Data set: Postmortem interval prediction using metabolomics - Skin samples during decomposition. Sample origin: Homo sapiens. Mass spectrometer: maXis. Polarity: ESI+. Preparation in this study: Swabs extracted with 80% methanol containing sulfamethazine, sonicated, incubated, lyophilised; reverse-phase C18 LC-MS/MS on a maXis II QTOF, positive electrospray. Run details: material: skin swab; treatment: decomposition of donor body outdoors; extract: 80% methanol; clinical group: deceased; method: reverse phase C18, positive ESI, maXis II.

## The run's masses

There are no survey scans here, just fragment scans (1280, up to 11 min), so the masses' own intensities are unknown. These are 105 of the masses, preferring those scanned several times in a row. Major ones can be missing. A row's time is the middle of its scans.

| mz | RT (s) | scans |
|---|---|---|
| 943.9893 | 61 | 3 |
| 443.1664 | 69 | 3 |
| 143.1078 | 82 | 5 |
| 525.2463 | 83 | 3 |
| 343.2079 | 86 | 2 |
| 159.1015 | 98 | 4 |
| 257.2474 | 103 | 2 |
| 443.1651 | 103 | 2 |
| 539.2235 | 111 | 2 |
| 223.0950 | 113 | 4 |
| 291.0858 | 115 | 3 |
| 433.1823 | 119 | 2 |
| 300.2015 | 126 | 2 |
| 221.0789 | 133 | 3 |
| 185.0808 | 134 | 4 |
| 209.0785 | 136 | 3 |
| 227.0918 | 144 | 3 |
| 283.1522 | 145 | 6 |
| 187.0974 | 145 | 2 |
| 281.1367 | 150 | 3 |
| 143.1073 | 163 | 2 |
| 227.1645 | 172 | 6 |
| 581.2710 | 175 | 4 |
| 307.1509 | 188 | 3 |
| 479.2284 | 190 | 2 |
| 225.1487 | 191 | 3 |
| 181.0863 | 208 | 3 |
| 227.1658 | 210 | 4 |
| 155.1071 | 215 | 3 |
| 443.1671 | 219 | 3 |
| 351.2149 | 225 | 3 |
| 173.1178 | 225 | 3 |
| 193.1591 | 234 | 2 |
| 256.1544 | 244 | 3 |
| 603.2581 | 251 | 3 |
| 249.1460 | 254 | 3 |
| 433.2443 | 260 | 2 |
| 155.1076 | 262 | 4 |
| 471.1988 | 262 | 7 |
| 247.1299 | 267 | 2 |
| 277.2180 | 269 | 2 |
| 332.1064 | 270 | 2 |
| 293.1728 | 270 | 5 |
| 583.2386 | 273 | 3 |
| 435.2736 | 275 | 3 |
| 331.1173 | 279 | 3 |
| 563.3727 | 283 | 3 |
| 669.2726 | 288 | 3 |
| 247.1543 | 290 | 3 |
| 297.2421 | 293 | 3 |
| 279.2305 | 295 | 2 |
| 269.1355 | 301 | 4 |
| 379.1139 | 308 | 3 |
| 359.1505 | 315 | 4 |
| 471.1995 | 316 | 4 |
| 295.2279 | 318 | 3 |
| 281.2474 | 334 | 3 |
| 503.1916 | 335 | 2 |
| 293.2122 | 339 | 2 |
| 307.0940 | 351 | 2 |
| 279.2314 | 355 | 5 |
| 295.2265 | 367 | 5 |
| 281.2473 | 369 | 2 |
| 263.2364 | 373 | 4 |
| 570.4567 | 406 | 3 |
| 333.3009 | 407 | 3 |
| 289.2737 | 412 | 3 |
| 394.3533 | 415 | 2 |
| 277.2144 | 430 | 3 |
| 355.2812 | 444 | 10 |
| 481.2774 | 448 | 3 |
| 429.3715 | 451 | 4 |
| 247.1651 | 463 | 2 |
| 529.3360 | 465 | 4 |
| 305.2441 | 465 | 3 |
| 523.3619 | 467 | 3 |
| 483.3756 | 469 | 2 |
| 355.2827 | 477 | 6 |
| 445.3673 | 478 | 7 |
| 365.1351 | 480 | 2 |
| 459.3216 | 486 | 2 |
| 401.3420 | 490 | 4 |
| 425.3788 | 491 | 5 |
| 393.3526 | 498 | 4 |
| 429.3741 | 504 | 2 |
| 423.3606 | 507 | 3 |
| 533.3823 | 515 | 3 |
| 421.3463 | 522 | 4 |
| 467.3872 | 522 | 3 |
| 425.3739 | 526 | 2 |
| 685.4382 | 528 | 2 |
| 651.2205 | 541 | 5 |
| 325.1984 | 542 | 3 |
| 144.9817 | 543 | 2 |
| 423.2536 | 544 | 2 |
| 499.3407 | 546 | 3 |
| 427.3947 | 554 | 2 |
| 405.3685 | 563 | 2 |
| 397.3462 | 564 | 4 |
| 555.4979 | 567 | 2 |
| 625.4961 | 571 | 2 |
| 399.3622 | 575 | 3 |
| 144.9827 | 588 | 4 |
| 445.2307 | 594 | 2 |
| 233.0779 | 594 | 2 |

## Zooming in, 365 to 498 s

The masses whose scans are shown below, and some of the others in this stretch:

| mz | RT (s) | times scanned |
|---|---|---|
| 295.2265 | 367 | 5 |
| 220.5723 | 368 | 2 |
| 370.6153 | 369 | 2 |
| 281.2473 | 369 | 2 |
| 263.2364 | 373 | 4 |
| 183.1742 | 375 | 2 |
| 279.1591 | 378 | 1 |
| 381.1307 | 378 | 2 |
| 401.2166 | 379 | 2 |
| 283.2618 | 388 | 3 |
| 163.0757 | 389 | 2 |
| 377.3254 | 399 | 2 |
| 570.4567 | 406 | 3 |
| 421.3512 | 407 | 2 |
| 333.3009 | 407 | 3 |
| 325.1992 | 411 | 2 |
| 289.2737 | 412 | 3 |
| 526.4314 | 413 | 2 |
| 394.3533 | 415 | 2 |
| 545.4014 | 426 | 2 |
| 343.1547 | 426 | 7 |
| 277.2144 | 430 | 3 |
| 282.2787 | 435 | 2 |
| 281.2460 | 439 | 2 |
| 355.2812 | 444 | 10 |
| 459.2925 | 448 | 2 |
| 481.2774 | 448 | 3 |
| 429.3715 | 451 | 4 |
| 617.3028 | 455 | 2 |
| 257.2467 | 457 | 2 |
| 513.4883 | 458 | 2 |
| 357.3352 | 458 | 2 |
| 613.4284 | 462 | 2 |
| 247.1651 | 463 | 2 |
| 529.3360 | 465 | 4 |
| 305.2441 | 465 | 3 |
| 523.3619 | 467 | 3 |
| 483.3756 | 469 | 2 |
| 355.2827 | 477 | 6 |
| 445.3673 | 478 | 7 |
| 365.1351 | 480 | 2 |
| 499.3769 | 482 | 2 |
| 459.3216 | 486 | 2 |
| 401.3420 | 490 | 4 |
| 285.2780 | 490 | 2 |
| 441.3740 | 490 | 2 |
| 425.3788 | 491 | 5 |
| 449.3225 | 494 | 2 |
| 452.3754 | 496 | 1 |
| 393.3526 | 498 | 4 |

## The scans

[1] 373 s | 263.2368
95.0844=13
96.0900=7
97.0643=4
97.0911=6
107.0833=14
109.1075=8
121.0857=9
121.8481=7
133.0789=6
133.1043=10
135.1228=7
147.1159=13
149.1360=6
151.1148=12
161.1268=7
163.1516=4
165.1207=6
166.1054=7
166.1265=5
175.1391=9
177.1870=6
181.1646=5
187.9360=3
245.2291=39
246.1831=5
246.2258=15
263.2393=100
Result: Tentative composition C18H31O+.

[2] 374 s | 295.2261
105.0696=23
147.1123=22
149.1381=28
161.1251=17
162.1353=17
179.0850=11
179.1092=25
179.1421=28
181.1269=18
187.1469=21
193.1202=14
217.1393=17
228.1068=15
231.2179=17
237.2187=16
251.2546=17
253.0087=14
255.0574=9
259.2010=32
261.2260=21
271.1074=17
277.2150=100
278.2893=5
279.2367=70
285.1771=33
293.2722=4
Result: Tentative composition C18H31O3+. Some main peaks are unassigned, so the spectrum may be mixed.

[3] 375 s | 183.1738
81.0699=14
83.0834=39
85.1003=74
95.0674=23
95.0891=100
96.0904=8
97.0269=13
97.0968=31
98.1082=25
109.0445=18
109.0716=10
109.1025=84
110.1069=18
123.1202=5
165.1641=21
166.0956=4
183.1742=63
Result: Ion formula C12H23O+; adduct and structure open. This scan alone may not settle the call.

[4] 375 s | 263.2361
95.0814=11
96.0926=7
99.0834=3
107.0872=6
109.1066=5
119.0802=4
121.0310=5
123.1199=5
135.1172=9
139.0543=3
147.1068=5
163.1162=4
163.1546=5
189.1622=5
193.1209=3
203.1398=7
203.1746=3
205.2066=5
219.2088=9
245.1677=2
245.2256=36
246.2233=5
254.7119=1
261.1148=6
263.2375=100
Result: Tentative composition C18H31O+.
Peak formulas, by exact mass: 107.0872 C8H11+; 135.1172 C10H15+; 189.1622 C14H21+; 219.2088 C16H27+; 245.2256 C18H29+; 263.2375 C18H31O+ (precursor)

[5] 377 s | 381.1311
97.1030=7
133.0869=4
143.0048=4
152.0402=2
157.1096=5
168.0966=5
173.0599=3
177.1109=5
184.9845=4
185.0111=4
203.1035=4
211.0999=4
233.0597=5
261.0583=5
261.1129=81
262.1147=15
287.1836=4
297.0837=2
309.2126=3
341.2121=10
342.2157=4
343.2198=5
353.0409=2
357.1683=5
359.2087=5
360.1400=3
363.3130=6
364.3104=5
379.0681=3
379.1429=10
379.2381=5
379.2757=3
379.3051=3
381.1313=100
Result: Tentative composition C20H22NaO6+. This scan alone may not settle the call.
Peak formulas, by exact mass: 97.1030 C7H13+; 133.0869 C6H13O3+; 173.0599 C11H9O2+; 177.1109 C8H17O4+; 203.1035 C11H16NaO2+; 233.0597 C14H10NaO2+; 261.1129 C15H17O4+; 381.1313 C20H22NaO6+ (precursor)

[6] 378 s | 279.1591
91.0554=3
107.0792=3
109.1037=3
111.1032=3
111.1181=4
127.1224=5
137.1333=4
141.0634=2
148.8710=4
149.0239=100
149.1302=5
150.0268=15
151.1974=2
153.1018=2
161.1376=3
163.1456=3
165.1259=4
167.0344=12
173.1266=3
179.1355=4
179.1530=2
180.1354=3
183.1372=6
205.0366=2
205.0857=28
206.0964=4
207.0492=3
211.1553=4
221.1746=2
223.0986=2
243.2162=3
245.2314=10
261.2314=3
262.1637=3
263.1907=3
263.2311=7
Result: Likely formula C16H22O4 ([M+H]+, ion C16H23O4+). Class: Benzene and substituted derivatives. This scan alone may not settle the call.
Candidates for C16H22O4 [M+H]+, with the chance of each: Dibutyl phthalate, CCCCOC(=O)c1ccccc1C(=O)OCCCC: 0.26; Diisobutyl phthalate, CC(C)COC(=O)c1ccccc1C(=O)OCC(C)C: 0.05; Butyl isobutyl phthalate, CCCCOC(=O)c1ccccc1C(=O)OCC(C)C: 0.03; something else: 0.66
Peak formulas, by exact mass: 111.1181 C8H15+; 149.0239 C8H5O3+; 165.1259 C11H17O+; 167.0344 C8H7O4+; 183.1372 C11H19O2+; 205.0857 C12H13O3+

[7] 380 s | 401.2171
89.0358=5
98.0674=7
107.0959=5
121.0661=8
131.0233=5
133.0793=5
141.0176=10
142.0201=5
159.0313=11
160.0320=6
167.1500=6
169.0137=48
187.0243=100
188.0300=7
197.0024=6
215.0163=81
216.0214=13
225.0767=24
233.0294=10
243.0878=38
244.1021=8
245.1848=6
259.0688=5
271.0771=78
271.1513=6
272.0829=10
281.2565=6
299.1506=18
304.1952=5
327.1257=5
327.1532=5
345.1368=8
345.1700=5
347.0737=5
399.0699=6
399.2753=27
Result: Likely formula C20H32O8 ([M+H]+, ion C20H33O8+). Class: Carboxylic acids and derivatives. This scan alone may not settle the call.
Peak formulas, by exact mass: 121.0661 C8H9O+; 141.0176 C6H5O4+; 169.0137 C7H5O5+; 187.0243 C7H7O6+; 225.0767 C11H13O5+; 233.0294 C8H9O8+; 243.0878 C11H15O6+; 271.1513 C14H23O5+; 299.1506 C15H23O6+

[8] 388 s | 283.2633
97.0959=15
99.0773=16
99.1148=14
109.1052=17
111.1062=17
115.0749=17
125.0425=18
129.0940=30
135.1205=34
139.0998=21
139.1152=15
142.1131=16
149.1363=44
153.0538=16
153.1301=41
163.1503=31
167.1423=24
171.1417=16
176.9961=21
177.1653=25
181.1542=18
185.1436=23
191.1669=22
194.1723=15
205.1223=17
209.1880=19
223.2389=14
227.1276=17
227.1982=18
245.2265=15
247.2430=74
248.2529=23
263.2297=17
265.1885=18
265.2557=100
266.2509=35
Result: Tentative composition C18H35O2+. Some main peaks are unassigned, so the spectrum may be mixed.

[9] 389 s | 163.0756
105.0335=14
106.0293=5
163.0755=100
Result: Likely formula C10H10O2 ([M+H]+, ion C10H11O2+). This scan alone may not settle the call.
Candidates for C10H10O2 [M+H]+, with the chance of each: Allyl benzoate, C=CCOC(=O)c1ccccc1: 0.28; 1-(7-methoxycyclohepta-1,3,4,6-tetraen-1-yl)ethanone, COC1=CC=C=CC=C1C(C)=O: 0.12; Benzoylacetone, CC(=O)CC(=O)c1ccccc1: 0.08; something else: 0.52
Peak formulas, by exact mass: 105.0335 C7H5O+; 163.0755 C10H11O2+ (precursor)

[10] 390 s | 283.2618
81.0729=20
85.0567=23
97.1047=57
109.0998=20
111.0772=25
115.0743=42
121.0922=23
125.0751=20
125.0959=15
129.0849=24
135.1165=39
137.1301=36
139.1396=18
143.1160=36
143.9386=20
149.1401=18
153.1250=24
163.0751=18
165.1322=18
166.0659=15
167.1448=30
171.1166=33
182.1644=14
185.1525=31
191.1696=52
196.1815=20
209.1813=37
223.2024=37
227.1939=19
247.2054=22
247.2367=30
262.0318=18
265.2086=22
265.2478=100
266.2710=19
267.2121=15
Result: Low-mass fragments fit 167.1448 C11H19O+.

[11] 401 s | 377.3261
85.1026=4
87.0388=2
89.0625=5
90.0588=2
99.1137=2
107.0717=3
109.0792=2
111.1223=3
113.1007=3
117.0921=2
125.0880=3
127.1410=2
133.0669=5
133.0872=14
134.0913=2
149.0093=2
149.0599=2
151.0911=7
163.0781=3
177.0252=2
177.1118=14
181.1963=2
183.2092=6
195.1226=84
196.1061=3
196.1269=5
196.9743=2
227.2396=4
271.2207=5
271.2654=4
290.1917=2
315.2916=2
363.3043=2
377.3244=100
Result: Tentatively 2-[2-[2-(2-tridecoxyethoxy)ethoxy]ethoxy]ethanol, CCCCCCCCCCCCCOCCOCCOCCOCCO or a related isomer (C21H44O5, [M+H]+). Class: Organooxygen compounds.
Peak formulas, by exact mass: 85.1026 C6H13+; 107.0717 C4H11O3+; 183.2092 C13H27+; 195.1226 C8H19O5+; 227.2396 C15H31O+; 271.2654 C17H35O2+; 377.3244 C21H45O5+ (precursor)

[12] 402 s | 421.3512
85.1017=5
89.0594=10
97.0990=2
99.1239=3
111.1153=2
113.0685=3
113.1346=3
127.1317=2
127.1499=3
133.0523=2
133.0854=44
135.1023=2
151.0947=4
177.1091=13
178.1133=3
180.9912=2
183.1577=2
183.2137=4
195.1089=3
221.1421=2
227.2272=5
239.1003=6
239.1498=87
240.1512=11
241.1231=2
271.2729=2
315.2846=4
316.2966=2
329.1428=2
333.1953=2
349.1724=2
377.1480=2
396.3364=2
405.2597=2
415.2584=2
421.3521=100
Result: Likely formula C23H48O6 ([M+H]+, ion C23H49O6+). This scan alone may not settle the call.
Candidates for C23H48O6 [M+H]+, with the chance of each: 2-[2-[2-[2-(2-tridecoxyethoxy)ethoxy]ethoxy]ethoxy]ethanol, CCCCCCCCCCCCCOCCOCCOCCOCCOCCO: 0.31; CCCCCCCOCCOCCOCCOCCOCCOCCCCCC: 0.04; CCCCCCCC(CCCCC)OCCOCCOCCOCCOCCO: 0.03; CCCCCCCCOCCOCCOCCOCCOCCOCCCCC: 0.03; something else: 0.59
Peak formulas, by exact mass: 85.1017 C6H13+; 239.1498 C10H23O6+; 421.3521 C23H49O6+ (precursor)

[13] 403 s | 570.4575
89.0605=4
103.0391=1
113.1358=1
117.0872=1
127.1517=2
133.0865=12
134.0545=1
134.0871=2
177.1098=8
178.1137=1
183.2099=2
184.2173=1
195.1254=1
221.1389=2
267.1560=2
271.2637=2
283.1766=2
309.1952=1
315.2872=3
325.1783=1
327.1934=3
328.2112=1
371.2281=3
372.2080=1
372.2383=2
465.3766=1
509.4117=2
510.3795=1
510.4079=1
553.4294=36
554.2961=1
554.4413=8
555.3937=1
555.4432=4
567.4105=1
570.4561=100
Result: Tentative composition C29H64NO9+. This ion alone may not settle the call.
Peak formulas, by exact mass: 89.0605 C4H9O2+; 133.0865 C6H13O3+; 183.2099 C13H27+; 221.1389 C10H21O5+; 271.2637 C17H35O2+; 283.1766 C12H27O7+; 371.2281 C16H35O9+; 553.4294 C29H61O9+; 570.4561 C29H64NO9+ (precursor)

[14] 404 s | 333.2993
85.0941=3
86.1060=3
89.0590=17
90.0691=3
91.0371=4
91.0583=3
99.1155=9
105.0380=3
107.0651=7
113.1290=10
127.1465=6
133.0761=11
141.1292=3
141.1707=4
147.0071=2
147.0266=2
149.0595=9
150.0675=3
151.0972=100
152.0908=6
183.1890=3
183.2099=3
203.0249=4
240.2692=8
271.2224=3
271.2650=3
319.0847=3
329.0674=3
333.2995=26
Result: Likely formula C19H40O4 ([M+H]+, ion C19H41O4+).
Candidates for C19H40O4 [M+H]+, with the chance of each: 2-[2-(2-tridecoxyethoxy)ethoxy]ethanol, CCCCCCCCCCCCCOCCOCCOCCO: 0.48; something else: 0.52
Peak formulas, by exact mass: 99.1155 C7H15+; 127.1465 C9H19+; 151.0972 C6H15O4+; 333.2995 C19H41O4+ (precursor)

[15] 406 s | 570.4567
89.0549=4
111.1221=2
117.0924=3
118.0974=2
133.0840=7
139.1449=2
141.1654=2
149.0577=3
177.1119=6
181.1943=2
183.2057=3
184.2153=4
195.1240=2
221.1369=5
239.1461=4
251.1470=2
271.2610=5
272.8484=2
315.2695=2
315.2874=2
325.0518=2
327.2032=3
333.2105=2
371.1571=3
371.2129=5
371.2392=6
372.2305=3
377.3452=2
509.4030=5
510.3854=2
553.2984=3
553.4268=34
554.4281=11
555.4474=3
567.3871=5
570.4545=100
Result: Tentative composition C29H64NO9+. This ion alone may not settle the call.
Peak formulas, by exact mass: 117.0924 C6H13O2+; 141.1654 C10H21+; 177.1119 C8H17O4+; 181.1943 C13H25+; 195.1240 C8H19O5+; 221.1369 C10H21O5+; 251.1470 C11H23O6+; 271.2610 C17H35O2+; 327.2032 C14H31O8+; 509.4030 C27H57O8+; 553.4268 C29H61O9+; 570.4545 C29H64NO9+ (precursor)

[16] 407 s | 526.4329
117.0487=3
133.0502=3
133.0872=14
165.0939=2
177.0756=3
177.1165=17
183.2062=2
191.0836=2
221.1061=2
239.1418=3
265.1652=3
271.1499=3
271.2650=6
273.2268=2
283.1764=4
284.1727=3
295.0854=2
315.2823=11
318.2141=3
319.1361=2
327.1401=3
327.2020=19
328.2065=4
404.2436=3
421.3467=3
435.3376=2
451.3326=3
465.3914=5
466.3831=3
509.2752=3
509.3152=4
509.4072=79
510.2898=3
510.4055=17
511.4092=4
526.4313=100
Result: Tentative composition C27H60NO8+. This ion alone may not settle the call.
Peak formulas, by exact mass: 177.0756 C7H13O5+; 271.2650 C17H35O2+; 283.1764 C12H27O7+; 327.2020 C14H31O8+; 509.4072 C27H57O8+; 510.4055 C26H56NO8+; 526.4313 C27H60NO8+ (precursor)

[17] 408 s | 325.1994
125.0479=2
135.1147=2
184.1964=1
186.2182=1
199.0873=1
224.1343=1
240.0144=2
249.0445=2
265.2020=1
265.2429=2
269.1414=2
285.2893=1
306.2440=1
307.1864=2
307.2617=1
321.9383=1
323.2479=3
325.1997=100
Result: Ion formula C16H30NaO5+; adduct and structure open. This ion alone may not settle the call.

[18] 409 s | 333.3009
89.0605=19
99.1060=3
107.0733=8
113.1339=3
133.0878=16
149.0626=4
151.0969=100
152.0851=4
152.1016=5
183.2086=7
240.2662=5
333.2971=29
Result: Likely formula C19H40O4 ([M+H]+, ion C19H41O4+). This scan alone may not settle the call.
Candidates for C19H40O4 [M+H]+, with the chance of each: 2-[2-(2-tridecoxyethoxy)ethoxy]ethanol, CCCCCCCCCCCCCOCCOCCOCCO: 0.35; 2-[2-[2-(2-pentyloctoxy)ethoxy]ethoxy]ethanol, CCCCCCC(CCCCC)COCCOCCOCCO: 0.04; something else: 0.61
Peak formulas, by exact mass: 151.0969 C6H15O4+; 333.2971 C19H41O4+ (precursor)

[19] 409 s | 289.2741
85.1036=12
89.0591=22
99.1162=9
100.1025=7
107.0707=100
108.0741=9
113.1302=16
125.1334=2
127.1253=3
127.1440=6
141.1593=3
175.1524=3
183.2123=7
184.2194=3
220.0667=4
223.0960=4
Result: Likely formula C17H36O3 ([M+H]+, ion C17H37O3+). This scan alone may not settle the call.
Candidates for C17H36O3 [M+H]+, with the chance of each: 2-(2-tridecoxyethoxy)ethanol, CCCCCCCCCCCCCOCCOCCO: 0.10; something else: 0.90
Peak formulas, by exact mass: 99.1162 C7H15+; 107.0707 C4H11O3+; 183.2123 C13H27+

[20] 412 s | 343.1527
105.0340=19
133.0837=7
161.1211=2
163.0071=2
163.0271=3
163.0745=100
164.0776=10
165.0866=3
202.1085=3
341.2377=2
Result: [M+H]+ of C20H22O5; probably Di(propylene glycol) dibenzoate, CC(COCC(C)OC(=O)c1ccccc1)OC(=O)c1ccccc1 or a near isomer. This scan alone may not settle the call.
Candidates for C20H22O5 [M+H]+, with the chance of each: Di(propylene glycol) dibenzoate, CC(COCC(C)OC(=O)c1ccccc1)OC(=O)c1ccccc1: 0.39; 2-(2-benzoyloxypropoxy)propyl benzoate, CC(COC(=O)c1ccccc1)OCC(C)OC(=O)c1ccccc1: 0.09; 3-(3-benzoyloxypropoxy)propyl benzoate, O=C(OCCCOCCCOC(=O)c1ccccc1)c1ccccc1: 0.08; 2-(1-benzoyloxypropan-2-yloxy)propyl benzoate, CC(COC(=O)c1ccccc1)OC(C)COC(=O)c1ccccc1: 0.07; something else: 0.37
Peak formulas, by exact mass: 105.0340 C7H5O+; 163.0745 C10H11O2+

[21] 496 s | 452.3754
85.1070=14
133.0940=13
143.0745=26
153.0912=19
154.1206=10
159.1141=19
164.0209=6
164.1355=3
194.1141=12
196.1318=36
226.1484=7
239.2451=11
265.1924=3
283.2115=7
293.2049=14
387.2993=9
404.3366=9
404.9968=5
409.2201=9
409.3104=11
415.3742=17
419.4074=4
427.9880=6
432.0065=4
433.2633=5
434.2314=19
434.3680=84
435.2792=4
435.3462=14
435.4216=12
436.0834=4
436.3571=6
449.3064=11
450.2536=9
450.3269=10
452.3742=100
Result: Tentative composition C27H50NO4+. This scan alone may not settle the call.

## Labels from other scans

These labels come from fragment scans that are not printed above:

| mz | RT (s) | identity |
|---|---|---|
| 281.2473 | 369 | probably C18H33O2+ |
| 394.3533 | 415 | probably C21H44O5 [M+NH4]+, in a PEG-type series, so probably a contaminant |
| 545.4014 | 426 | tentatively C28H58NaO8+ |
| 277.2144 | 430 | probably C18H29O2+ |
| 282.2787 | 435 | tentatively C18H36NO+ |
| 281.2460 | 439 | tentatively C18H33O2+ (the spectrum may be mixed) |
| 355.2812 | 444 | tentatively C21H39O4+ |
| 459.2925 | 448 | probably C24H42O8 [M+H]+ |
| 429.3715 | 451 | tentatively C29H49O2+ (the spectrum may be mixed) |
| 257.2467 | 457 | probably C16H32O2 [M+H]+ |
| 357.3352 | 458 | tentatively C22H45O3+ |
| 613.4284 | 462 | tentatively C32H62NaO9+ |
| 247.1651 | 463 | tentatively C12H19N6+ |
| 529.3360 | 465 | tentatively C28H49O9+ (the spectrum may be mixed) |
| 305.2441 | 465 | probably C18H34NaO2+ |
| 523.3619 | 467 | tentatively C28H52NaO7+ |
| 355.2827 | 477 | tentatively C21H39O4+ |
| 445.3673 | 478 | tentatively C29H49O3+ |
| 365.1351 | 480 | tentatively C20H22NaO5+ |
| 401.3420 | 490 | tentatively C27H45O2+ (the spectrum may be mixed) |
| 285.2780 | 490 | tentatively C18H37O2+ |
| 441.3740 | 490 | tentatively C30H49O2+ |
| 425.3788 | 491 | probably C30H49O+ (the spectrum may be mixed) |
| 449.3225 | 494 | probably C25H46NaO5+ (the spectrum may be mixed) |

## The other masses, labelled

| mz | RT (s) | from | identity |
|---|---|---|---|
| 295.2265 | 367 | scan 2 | tentatively C18H31O3+ (the spectrum may be mixed) |
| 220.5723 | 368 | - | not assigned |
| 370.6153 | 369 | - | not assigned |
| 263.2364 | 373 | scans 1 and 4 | tentatively C18H31O+ |
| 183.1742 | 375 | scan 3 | probably C12H23O+ |
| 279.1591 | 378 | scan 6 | probably C16H22O4 [M+H]+ |
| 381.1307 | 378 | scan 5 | tentatively C20H22NaO6+ |
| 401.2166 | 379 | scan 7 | probably C20H32O8 [M+H]+ |
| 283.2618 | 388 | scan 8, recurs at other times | tentatively C18H35O2+ (the spectrum may be mixed) (perhaps background, or a peak's tail) |
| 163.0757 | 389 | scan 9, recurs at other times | probably C10H10O2 [M+H]+ (perhaps background, or a peak's tail) |
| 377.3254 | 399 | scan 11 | tentatively 2-[2-[2-(2-tridecoxyethoxy)ethoxy]ethoxy]ethanol or an isomer, C21H44O5 [M+H]+, usually a lab contaminant |
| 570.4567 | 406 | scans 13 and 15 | tentatively C29H64NO9+, in a PEG-type series, so probably a contaminant |
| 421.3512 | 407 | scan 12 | probably C23H48O6 [M+H]+, in a PEG-type series, so probably a contaminant |
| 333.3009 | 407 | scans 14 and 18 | probably C19H40O4 [M+H]+, in a PEG-type series, so probably a contaminant |
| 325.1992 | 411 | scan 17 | probably C16H30NaO5+ |
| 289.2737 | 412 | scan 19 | probably C17H36O3 [M+H]+, in a PEG-type series, so probably a contaminant |
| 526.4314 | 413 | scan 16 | tentatively C27H60NO8+, in a PEG-type series, so probably a contaminant |
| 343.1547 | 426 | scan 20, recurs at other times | likely Di(propylene glycol) dibenzoate or an isomer, C20H22O5 [M+H]+, usually a lab contaminant (perhaps background, or a peak's tail) |
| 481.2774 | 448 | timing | probably [M+Na]+ of the molecule that gives 459.2925 (C24H42O8) |
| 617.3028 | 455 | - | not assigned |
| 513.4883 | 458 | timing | probably [2M+H]+ of the molecule that gives 257.2467 (C16H32O2) |
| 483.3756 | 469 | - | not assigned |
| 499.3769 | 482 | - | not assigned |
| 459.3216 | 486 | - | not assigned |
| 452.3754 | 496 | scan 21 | tentatively C27H50NO4+ |
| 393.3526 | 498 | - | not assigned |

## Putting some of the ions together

- At 448 s, 2 masses probably come from one molecule, C24H42O8: 459.2925 [M+H]+ and 481.2774 [M+Na]+.
- At 457 s, 2 masses probably come from one molecule, C16H32O2: 257.2467 [M+H]+ and 513.4883 [2M+H]+.